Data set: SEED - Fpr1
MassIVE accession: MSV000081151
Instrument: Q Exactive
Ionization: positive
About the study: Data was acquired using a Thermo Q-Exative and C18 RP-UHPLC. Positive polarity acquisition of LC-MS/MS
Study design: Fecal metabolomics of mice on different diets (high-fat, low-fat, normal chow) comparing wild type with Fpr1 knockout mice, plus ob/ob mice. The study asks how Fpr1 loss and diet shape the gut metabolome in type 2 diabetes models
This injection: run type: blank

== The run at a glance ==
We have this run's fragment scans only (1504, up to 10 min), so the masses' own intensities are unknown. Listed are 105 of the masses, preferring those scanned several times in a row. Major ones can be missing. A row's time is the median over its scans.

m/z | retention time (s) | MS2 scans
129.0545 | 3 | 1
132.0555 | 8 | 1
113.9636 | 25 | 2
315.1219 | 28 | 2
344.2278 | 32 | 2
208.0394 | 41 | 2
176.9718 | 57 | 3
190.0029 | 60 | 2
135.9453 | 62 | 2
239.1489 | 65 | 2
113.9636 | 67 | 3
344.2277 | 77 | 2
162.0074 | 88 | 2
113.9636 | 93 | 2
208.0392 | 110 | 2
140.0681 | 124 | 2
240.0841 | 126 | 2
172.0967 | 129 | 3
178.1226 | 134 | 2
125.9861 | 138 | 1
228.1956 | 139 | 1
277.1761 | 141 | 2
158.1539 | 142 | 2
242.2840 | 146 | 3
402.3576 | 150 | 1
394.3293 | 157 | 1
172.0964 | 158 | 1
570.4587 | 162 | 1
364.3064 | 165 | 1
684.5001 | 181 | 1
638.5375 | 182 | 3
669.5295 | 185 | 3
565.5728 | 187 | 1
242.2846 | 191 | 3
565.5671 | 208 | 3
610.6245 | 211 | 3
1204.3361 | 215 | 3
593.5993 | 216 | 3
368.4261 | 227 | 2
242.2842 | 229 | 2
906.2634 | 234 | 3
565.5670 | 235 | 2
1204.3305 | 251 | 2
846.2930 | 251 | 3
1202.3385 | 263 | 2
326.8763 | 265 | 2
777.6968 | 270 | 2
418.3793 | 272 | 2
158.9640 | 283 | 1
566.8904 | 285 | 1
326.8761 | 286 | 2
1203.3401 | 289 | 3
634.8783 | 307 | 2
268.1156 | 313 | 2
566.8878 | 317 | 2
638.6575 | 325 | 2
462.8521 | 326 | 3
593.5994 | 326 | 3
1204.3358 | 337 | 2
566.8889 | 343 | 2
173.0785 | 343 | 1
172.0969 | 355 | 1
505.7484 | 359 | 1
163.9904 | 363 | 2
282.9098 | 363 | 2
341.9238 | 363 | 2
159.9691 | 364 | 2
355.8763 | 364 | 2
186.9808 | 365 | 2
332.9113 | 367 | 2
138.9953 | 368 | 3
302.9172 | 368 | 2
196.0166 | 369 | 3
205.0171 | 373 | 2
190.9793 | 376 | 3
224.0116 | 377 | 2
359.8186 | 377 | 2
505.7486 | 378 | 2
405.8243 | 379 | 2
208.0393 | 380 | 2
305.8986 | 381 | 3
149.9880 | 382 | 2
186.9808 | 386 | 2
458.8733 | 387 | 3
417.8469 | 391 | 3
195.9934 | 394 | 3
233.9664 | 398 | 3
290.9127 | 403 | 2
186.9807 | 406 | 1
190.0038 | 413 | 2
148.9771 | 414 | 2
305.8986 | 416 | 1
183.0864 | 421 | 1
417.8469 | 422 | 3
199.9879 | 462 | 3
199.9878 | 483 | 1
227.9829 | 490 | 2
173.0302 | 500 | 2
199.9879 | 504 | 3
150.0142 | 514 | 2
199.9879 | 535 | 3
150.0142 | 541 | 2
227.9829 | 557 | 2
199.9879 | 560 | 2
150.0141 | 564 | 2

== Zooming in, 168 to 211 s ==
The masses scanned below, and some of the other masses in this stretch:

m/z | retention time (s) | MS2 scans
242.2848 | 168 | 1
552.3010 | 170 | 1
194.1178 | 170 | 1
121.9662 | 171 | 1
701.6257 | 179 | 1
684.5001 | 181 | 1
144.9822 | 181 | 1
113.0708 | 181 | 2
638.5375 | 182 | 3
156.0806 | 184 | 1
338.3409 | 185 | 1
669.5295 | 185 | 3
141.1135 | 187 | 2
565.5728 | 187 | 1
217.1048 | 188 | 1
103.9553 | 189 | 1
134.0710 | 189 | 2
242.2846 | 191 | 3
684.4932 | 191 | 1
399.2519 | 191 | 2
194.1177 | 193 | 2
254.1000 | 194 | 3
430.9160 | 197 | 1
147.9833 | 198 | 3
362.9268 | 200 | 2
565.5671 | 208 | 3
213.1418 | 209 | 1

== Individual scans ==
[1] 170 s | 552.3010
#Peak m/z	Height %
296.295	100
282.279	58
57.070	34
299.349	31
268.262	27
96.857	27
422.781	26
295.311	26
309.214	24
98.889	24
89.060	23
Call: Candidate ion formulas, none certain: C25H46NO12+, score 0.19.

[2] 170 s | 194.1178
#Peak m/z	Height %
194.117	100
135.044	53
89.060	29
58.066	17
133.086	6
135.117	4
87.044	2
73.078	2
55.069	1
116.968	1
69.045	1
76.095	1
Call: The ion is C11H16NO2+.
Peak assignments: 58.066 C3H8N+ | 135.044 C8H7O2+ loss of C3H9N | 135.117 C10H15+ loss of CHNO2 | 194.117 C11H16NO2+ precursor
Possible structures for C11H16NO2 [M]+ (probability): (4-carboxyphenyl)methyl-trimethylazanium, C[N+](C)(C)Cc1ccc(C(=O)O)cc1 15% | not listed 85%

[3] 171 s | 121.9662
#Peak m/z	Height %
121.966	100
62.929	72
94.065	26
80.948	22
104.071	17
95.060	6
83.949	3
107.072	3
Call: Unknown.

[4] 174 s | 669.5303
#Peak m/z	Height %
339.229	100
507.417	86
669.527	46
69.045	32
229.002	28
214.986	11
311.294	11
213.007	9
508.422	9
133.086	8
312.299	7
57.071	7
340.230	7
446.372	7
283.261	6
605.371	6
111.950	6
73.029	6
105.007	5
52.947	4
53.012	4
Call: No annotation.

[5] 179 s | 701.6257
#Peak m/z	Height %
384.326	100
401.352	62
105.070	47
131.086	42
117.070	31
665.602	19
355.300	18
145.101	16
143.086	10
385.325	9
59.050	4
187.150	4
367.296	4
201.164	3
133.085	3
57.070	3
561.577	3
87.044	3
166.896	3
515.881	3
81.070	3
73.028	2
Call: Precursor loses 2 H2O to 665.602.

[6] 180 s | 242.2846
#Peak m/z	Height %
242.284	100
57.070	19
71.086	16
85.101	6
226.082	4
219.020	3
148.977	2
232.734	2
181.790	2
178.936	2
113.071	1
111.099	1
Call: The ion is C16H36N+. Likely class: Organonitrogen compounds. A better scan would help confirm this.
Peak assignments: 57.070 C4H9+ | 71.086 C5H11+ | 85.101 C6H13+ | 242.284 C16H36N+ precursor

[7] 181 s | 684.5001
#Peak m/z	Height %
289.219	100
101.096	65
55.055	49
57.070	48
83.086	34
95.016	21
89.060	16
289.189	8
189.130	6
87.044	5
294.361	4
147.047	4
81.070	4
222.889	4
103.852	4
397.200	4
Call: Unknown.

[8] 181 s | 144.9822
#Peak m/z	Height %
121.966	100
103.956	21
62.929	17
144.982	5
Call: Reads as inorganic or metal-containing ion.

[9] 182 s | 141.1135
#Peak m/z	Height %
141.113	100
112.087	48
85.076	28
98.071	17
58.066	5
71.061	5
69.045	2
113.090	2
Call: [M+H]+ of Methenamine (C6H12N4); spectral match. C1N2CN3CN1CN(C2)C3. Class: Organoheterocyclic compounds / Triazinanes.
Peak assignments: 58.066 C3H8N+ loss of C3H5N3 | 71.061 C3H7N2+ loss of C3H6N2 | 85.076 C4H9N2+ loss of C2H4N2 | 98.071 C4H8N3+ loss of C2H5N | 112.087 C5H10N3+ loss of CH3N | 141.113 C6H13N4+ precursor

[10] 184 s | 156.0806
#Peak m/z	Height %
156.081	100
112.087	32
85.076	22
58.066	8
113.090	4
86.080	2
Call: Best ion formula, uncertain: C11H10N+. May be an in-source fragment.

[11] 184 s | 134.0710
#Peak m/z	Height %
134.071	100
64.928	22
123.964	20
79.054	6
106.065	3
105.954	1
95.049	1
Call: The ion is C7H8N3+.

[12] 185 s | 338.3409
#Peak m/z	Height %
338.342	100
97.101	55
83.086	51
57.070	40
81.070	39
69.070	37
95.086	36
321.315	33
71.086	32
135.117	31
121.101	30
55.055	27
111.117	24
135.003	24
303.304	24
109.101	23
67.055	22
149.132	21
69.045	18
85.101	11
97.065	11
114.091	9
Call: C22H43NO, seen as [M+H]+: FA 22:1 amide. The chain is known only by its carbons and double bonds. Compound class: fatty acid amide.
Peak assignments: 55.055 C4H7+ | 57.070 C4H9+ | 67.055 C5H7+ | 69.070 C5H9+ | 71.086 C5H11+ | 81.070 C6H9+ | 83.086 C6H11+ | 85.101 C6H13+ | 95.086 C7H11+ | 97.065 C6H9O+ | 97.101 C7H13+ | 109.101 C8H13+ | 111.117 C8H15+ | 114.091 C6H12NO+ | 121.101 C9H13+ | 135.117 C10H15+ | 149.132 C11H17+ | 303.304 C22H39+ loss of H2O + NH3 | 321.315 C22H41O+ loss of NH3 | 338.342 C22H44NO+ precursor

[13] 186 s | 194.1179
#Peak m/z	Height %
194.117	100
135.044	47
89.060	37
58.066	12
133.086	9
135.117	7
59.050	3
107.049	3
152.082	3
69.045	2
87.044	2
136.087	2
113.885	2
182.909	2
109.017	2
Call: The ion is C11H16NO2+.
Peak assignments: 58.066 C3H8N+ | 59.050 C3H7O+ | 87.044 C4H7O2+ | 107.049 C7H7O+ loss of C4H9NO | 135.044 C8H7O2+ loss of C3H9N | 135.117 C10H15+ loss of CHNO2 | 194.117 C11H16NO2+ precursor
Possible structures for C11H16NO2 [M]+ (probability): (4-carboxyphenyl)methyl-trimethylazanium, C[N+](C)(C)Cc1ccc(C(=O)O)cc1 15% | not listed 85%

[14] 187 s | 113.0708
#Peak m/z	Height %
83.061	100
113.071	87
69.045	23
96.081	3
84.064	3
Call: Likely formula C5H8N2O ([M+H]+, ion C5H9N2O+).
Peak assignments: 69.045 C3H5N2+ loss of C2H4O | 83.061 C4H7N2+ loss of CH2O | 113.071 C5H9N2O+ precursor

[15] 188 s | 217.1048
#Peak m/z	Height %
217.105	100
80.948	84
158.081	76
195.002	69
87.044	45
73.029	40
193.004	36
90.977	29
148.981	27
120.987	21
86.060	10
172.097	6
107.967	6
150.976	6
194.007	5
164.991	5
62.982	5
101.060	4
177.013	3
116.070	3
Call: Unknown.

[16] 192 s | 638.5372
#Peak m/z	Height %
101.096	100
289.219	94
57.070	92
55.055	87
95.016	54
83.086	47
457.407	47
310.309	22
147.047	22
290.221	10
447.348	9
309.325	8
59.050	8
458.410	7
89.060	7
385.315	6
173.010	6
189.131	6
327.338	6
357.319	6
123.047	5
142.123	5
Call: Unknown.

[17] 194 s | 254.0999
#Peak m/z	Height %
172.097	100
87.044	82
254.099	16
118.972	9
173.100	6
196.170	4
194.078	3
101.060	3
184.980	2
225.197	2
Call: [M+Na]+ of C10H17NO5; best candidate, uncertain: 2-[acetyl(2-acetyloxyethyl)amino]ethyl acetate, CC(=O)OCCN(CCOC(C)=O)C(C)=O. Likely class: Carboxylic acids and derivatives.
Peak assignments: 87.044 C4H7O2+ | 172.097 C8H14NO3+ loss of C2H3NaO2 | 254.099 C10H17NNaO5+ precursor
Possible structures for C10H17NO5 [M+Na]+ (probability): 2-[acetyl(2-acetyloxyethyl)amino]ethyl acetate, CC(=O)OCCN(CCOC(C)=O)C(C)=O 64% | not listed 36%

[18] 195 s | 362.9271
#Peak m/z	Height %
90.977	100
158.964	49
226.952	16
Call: Reads as salt cluster ion.

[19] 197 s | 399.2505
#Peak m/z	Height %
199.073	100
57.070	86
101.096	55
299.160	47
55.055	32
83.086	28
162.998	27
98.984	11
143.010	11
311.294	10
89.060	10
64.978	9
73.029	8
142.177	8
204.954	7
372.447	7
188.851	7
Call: The ion is C18H40O7P+. Likely class: Organic phosphoric acids and derivatives.
Peak assignments: 55.055 C4H7+ | 57.070 C4H9+ | 73.029 C3H5O2+ | 83.086 C6H11+ | 89.060 C4H9O2+ | 98.984 H4O4P+ | 101.096 C6H13O+ | 143.010 C2H8O5P+ | 199.073 C6H16O5P+ | 299.160 C12H28O6P+

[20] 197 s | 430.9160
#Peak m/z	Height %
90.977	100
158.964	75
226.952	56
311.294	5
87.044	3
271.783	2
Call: Reads as salt cluster ion.

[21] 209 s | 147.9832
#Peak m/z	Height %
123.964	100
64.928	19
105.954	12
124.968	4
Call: Reads as inorganic or metal-containing ion.

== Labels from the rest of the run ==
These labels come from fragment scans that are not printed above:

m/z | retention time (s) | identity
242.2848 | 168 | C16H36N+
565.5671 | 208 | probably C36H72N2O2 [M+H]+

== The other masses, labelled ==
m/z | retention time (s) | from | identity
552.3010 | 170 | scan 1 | unassigned
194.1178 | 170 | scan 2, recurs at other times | C11H16NO2+ (perhaps background, or a peak's tail)
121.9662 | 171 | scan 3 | unassigned
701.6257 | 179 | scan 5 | unassigned
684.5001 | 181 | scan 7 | unassigned
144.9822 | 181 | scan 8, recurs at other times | probably an inorganic or metal-containing ion (perhaps background, or a peak's tail)
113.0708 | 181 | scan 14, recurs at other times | probably C5H8N2O [M+H]+ (perhaps background, or a peak's tail)
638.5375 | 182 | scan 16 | unassigned
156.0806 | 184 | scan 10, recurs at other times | tentatively C11H10N+ (perhaps background, or a peak's tail)
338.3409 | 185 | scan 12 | putatively FA 22:1 amide, C22H43NO [M+H]+, usually a lab contaminant
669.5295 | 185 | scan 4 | unassigned
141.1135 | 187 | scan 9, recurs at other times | putatively Methenamine, C6H12N4 [M+H]+, usually a lab contaminant (perhaps background, or a peak's tail)
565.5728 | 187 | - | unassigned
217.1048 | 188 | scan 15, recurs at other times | unassigned (perhaps background, or a peak's tail)
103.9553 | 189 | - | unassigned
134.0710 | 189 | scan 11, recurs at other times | probably C7H8N3+ (perhaps background, or a peak's tail)
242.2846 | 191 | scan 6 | probably C16H36N+
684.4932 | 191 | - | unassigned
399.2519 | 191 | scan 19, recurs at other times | C18H40O7P+ (perhaps background, or a peak's tail)
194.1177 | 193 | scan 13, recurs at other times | C11H16NO2+ (perhaps background, or a peak's tail)
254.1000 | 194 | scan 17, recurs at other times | tentatively 2-[acetyl(2-acetyloxyethyl)amino]ethyl acetate, C10H17NO5 [M+Na]+, usually a lab contaminant (perhaps background, or a peak's tail)
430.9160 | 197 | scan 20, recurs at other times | probably a salt cluster ion (perhaps background, or a peak's tail)
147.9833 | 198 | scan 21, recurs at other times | probably an inorganic or metal-containing ion (perhaps background, or a peak's tail)
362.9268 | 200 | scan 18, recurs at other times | probably a salt cluster ion (perhaps background, or a peak's tail)
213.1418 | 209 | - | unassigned